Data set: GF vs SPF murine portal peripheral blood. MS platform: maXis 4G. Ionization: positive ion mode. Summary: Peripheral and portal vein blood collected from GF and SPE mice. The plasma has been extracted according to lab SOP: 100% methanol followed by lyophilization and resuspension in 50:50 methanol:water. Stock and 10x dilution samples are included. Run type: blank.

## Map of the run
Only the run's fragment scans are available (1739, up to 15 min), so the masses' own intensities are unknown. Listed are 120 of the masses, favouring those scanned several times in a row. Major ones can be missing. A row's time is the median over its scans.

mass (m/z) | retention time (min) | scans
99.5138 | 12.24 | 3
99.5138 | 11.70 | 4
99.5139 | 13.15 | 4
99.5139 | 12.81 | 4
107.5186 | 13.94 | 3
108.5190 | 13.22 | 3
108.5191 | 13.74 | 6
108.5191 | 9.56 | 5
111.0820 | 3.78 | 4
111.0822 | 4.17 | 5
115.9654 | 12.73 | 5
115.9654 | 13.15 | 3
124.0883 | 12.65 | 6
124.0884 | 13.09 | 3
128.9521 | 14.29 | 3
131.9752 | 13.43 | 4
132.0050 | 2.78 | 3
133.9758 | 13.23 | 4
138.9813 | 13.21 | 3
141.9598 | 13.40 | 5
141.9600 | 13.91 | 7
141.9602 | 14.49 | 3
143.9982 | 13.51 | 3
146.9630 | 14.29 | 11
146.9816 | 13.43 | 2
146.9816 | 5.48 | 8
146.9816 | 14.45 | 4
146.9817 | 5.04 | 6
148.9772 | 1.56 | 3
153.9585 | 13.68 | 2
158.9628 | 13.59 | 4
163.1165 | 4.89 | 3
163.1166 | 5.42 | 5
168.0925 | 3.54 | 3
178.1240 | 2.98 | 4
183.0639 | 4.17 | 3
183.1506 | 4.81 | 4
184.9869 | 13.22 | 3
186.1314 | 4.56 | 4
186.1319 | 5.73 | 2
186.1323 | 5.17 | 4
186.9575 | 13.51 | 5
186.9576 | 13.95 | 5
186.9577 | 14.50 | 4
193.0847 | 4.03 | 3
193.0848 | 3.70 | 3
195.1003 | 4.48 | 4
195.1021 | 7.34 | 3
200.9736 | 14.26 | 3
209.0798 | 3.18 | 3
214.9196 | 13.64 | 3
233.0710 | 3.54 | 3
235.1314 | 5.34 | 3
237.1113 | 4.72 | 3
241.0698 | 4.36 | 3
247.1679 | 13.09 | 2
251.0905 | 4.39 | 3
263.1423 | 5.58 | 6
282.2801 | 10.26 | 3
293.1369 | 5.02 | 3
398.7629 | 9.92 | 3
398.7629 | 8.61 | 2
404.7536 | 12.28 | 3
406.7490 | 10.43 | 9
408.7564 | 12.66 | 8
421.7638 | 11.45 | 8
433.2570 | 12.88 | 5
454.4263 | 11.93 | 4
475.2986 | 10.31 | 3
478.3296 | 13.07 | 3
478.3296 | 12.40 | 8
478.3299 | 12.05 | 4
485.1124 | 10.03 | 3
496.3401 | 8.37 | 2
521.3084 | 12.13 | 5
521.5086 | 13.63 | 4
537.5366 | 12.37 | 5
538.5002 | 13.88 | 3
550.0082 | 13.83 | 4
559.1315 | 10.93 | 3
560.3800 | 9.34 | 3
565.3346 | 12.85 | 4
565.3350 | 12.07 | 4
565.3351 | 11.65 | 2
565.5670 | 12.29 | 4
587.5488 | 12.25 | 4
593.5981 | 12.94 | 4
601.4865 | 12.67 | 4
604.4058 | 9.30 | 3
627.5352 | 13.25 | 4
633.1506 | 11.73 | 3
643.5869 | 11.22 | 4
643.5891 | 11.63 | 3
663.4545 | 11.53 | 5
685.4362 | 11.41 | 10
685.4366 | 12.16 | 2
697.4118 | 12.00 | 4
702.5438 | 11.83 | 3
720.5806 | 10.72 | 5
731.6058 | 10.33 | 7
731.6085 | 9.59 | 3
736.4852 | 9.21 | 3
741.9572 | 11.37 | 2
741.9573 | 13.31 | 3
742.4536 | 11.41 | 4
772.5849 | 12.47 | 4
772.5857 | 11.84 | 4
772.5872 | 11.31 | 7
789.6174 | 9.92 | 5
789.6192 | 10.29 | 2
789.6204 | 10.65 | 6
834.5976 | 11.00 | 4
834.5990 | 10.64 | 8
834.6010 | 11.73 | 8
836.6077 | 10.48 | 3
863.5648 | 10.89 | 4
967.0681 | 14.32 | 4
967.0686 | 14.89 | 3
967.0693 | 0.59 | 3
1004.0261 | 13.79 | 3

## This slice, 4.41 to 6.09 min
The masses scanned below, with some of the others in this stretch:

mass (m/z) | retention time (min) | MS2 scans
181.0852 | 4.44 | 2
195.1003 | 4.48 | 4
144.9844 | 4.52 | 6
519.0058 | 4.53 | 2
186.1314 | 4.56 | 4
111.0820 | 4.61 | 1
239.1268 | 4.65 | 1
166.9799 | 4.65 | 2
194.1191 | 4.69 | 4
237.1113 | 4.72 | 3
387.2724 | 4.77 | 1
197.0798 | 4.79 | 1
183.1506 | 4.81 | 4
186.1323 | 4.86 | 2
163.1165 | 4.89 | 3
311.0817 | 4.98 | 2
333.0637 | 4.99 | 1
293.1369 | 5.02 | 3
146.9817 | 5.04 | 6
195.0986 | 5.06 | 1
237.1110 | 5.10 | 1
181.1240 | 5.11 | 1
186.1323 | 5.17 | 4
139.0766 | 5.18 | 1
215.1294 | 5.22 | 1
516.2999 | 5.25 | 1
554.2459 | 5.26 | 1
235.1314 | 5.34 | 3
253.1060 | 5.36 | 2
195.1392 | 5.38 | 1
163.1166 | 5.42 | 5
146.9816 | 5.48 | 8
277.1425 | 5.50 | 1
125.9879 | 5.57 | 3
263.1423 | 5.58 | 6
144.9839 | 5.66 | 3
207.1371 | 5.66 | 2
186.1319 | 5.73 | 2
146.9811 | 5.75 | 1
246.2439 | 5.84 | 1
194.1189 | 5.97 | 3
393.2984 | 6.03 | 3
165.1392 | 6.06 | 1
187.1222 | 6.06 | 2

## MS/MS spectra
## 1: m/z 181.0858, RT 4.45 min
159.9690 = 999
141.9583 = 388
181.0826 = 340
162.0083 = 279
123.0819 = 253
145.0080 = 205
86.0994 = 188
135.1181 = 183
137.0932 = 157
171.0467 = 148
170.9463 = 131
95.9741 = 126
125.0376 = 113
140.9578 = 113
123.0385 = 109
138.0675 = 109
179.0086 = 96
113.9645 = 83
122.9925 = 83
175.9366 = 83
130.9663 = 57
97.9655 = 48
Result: Ion formula probably C10H13O3+. This spectrum alone may not be enough to confirm it. Some main peaks are unassigned, so the spectrum may be mixed.

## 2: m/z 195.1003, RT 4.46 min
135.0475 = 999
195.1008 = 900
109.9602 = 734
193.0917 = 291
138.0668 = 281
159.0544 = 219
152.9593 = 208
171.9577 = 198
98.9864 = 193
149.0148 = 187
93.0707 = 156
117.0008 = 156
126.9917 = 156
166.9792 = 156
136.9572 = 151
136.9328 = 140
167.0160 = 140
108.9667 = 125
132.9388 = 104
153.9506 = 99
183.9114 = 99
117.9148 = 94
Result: Ion formula probably C9H16NaO3+. This scan alone may not settle the call. Some main peaks are unassigned, so the spectrum may be mixed.

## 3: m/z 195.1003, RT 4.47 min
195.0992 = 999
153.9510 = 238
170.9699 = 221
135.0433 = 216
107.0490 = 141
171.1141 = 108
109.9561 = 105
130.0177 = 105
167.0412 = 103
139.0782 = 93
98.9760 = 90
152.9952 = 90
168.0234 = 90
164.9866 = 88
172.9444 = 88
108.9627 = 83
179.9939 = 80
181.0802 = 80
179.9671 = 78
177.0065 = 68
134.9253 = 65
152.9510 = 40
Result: Ion formula probably C9H16NaO3+. This scan alone may not settle the call.

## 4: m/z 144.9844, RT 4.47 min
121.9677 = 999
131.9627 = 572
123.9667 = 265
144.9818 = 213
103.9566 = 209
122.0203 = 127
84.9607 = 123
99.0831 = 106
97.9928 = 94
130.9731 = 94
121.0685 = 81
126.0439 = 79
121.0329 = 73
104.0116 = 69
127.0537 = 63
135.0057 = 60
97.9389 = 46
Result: Reads as inorganic or metal-containing ion. This scan alone may not settle the call.

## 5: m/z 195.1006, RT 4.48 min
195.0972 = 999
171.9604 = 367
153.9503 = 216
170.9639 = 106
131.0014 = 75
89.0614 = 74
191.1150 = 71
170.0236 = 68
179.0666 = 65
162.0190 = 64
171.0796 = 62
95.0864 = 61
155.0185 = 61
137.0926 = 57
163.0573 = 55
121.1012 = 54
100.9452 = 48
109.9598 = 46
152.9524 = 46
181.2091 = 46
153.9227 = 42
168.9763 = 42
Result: Neutral losses: C2H2O3 to 121.1012.

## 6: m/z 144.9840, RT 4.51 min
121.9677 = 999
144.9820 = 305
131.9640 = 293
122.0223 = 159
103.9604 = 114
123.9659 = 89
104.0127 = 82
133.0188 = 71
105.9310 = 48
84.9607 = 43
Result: Probably not a sample metabolite as such: chromium adduct ion, CrC2H7NO3+.

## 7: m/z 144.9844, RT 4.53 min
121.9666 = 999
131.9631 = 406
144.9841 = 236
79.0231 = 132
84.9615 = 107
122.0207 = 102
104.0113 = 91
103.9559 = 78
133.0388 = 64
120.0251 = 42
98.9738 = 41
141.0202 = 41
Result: Probably not a sample metabolite as such: chromium adduct ion, CrC2H7NO3+.

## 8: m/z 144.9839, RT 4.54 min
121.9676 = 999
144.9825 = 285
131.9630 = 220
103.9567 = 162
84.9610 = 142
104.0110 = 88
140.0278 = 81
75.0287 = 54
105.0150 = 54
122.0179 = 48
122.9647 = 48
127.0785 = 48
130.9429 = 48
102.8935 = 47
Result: Probably not a sample metabolite as such: chromium adduct ion, CrC2H7NO3+.

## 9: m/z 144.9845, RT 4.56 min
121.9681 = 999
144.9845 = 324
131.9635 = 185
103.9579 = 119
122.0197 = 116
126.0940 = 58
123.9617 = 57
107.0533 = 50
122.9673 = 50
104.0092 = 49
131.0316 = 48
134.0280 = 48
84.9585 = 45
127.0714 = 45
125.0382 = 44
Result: Probably not a sample metabolite as such: chromium adduct ion, CrC2H7NO3+.

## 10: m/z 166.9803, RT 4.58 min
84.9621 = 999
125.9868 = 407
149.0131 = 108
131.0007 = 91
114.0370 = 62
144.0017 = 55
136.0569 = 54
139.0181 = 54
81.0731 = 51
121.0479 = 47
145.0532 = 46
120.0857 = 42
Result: Probably not a sample metabolite as such: iron adduct ion, FeC6H7O2+.

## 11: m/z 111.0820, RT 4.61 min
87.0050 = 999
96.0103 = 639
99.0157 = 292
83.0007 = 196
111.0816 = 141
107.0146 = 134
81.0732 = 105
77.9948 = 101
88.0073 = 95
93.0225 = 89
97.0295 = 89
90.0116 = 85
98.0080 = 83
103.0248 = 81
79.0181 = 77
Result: No annotation.

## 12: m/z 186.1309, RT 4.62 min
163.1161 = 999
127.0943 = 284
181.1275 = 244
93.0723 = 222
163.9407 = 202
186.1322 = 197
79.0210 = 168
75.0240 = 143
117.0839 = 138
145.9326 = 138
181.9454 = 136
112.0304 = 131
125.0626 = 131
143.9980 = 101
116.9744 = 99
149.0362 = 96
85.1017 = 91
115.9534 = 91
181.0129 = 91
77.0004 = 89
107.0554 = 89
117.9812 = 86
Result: Unknown.

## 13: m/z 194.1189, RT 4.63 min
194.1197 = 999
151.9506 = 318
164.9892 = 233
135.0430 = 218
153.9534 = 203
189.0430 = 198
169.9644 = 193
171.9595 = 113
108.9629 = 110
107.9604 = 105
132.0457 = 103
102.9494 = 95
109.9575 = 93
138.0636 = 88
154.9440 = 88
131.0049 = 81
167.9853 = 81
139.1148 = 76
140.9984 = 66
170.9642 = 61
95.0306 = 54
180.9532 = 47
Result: Ion formula C11H16NO2+; adduct and structure open. This scan alone may not settle the call.

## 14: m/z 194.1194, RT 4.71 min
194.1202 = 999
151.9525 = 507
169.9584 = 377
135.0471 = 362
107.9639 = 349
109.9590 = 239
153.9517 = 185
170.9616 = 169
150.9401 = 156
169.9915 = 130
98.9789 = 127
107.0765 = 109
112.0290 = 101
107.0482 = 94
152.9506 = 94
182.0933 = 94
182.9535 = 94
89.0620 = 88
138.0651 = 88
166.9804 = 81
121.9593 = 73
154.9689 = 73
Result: Reads as inorganic or metal-containing ion. This scan alone may not settle the call.

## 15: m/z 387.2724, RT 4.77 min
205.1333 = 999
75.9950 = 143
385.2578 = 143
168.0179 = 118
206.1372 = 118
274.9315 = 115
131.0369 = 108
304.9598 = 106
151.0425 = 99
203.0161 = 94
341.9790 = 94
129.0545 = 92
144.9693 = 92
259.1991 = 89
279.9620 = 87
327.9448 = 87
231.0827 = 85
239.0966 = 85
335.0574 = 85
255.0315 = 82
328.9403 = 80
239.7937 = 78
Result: Ion formula C20H36N4NaO2+; adduct and structure open. This scan alone may not settle the call.
Peak assignments:
  205.1333 C10H18N2NaO+

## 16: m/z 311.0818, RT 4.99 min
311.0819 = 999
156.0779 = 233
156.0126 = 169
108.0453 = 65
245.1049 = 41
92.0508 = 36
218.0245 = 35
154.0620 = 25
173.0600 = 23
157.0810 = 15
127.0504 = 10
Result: Level 2: Sulfadimethoxine | C12H14N4O4S | [M+H]+ | COc1cc(NS(=O)(=O)c2ccc(N)cc2)nc(OC)n1 Ambiguous: Sulfadoxine (COc1ncnc(NS(=O)(=O)c2ccc(N)cc2)c1OC) fits too.
Peak assignments:
  92.0508 C6H6N+
  108.0453 C6H6NO+
  127.0504 C5H7N2O2+
  154.0620 C6H8N3O2+
  156.0126 C6H6NO2S+
  156.0779 C6H10N3O2+
  218.0245 C6H8N3O4S+
  245.1049 C12H13N4O2+
  311.0819 C12H15N4O4S+ precursor

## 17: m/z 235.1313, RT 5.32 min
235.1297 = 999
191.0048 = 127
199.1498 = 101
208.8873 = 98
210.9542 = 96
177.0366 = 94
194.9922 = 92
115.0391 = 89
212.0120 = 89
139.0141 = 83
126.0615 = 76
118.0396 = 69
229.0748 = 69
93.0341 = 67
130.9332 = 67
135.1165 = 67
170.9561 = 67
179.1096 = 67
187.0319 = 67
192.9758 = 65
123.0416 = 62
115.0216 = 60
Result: Not annotated.

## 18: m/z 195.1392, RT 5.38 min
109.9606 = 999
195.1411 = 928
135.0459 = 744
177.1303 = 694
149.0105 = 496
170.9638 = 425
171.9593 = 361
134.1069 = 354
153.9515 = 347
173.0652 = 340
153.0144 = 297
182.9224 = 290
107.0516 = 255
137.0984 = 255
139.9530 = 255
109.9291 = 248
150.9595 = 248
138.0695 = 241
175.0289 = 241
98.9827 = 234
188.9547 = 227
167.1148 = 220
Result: Neutral losses: H2O to 177.1303.

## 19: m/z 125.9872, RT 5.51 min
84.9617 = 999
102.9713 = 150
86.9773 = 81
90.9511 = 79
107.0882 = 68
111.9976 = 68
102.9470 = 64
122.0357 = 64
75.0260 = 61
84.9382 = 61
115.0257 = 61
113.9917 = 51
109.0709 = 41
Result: Probably not a sample metabolite as such: calcium adduct ion, CaC3H4NO2+.

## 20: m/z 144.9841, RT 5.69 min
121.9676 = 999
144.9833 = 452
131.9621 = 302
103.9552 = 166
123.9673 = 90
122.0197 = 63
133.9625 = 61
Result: Ion formula probably C5H2N2NaS+. This spectrum alone may not be enough to confirm it. Some main peaks are unassigned, so the spectrum may be mixed.

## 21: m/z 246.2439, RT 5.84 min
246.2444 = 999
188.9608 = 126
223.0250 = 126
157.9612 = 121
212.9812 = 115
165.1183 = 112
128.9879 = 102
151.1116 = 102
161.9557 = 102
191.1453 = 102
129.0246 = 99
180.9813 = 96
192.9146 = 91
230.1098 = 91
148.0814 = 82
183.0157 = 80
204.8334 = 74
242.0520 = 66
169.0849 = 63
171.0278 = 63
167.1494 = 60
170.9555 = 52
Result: Ion formula probably C14H32NO2+. This scan alone may not settle the call.

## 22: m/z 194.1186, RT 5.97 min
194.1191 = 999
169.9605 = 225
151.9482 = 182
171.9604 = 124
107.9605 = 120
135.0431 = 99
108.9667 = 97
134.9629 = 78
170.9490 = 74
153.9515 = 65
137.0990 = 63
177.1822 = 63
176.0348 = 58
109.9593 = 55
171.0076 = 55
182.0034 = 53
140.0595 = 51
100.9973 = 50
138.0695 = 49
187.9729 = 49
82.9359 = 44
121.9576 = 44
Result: Ion formula probably C11H16NO2+. This scan alone may not settle the call.

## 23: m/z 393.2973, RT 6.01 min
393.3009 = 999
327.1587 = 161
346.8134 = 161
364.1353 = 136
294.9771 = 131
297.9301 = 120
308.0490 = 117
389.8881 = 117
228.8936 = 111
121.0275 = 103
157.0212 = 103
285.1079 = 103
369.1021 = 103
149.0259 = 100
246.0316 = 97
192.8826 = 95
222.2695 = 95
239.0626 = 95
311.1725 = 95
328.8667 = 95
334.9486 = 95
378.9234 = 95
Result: Ion formula probably C22H42NaO4+. Another ion of the same compound would help confirm this. Some main peaks are unassigned, so the spectrum may be mixed.

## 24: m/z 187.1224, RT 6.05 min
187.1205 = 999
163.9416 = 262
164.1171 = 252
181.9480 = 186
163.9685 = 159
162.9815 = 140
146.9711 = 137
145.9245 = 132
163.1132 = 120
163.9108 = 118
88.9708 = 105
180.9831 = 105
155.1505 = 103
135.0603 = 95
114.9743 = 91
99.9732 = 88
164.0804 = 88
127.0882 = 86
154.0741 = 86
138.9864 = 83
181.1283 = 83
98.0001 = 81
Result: Not annotated.

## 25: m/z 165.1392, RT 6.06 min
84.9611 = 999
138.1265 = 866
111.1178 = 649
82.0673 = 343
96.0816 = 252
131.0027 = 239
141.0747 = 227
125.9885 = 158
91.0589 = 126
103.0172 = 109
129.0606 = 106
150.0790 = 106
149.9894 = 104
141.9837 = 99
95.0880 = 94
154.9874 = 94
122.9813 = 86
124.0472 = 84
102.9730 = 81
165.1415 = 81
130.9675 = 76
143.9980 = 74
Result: Ion formula C10H17N2+; adduct and structure open. This scan alone may not settle the call. Some main peaks are unassigned, so the spectrum may be mixed.

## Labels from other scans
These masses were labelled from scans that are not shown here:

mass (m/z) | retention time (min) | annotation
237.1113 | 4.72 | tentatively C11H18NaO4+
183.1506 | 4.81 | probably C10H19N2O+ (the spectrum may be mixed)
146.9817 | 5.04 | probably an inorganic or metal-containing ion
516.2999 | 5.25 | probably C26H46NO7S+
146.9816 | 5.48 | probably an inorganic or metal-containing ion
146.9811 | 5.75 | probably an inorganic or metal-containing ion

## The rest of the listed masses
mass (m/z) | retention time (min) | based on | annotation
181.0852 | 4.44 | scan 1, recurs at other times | tentatively C10H13O3+ (the spectrum may be mixed) (perhaps background, or a peak's tail)
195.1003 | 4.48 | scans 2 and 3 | tentatively C9H16NaO3+ (the spectrum may be mixed)
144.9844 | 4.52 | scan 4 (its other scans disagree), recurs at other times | probably an inorganic or metal-containing ion (perhaps background, or a peak's tail)
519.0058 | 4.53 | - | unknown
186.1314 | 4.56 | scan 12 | unknown
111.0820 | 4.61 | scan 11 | unknown
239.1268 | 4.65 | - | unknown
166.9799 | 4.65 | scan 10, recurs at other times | probably an iron adduct ion (perhaps background, or a peak's tail)
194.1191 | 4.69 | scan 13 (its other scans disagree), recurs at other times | probably C11H16NO2+ (perhaps background, or a peak's tail)
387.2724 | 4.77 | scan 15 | probably C20H36N4NaO2+
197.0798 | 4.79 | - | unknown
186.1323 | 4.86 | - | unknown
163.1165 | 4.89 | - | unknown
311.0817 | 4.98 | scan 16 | putatively Sulfadimethoxine or an isomer, C12H14N4O4S [M+H]+, often an added standard
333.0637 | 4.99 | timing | probably [M+Na]+ of the molecule that gives 311.0817 (putatively Sulfadimethoxine or an isomer), often an added standard
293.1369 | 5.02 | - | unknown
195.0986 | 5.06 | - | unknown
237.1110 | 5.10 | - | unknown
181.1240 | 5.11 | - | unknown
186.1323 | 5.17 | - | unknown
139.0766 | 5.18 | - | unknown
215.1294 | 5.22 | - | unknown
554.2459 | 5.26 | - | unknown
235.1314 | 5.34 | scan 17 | unknown
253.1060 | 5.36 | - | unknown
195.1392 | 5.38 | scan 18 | unknown
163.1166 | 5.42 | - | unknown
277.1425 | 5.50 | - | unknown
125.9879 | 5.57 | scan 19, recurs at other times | probably a calcium adduct ion (perhaps background, or a peak's tail)
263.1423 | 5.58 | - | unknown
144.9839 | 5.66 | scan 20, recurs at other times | tentatively C5H2N2NaS+ (the spectrum may be mixed) (perhaps background, or a peak's tail)
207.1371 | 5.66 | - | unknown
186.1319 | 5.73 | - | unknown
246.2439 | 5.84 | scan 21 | tentatively C14H32NO2+
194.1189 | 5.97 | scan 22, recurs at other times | tentatively C11H16NO2+ (perhaps background, or a peak's tail)
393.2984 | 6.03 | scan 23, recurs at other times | tentatively C22H42NaO4+ (the spectrum may be mixed) (perhaps background, or a peak's tail)
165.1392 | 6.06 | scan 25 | probably C10H17N2+ (the spectrum may be mixed)
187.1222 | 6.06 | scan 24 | unknown

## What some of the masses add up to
- At 4.98 min, 2 masses probably come from one molecule, putatively Sulfadimethoxine or an isomer (C12H14N4O4S), often an added standard: 311.0817 [M+H]+ and 333.0637 [M+Na]+.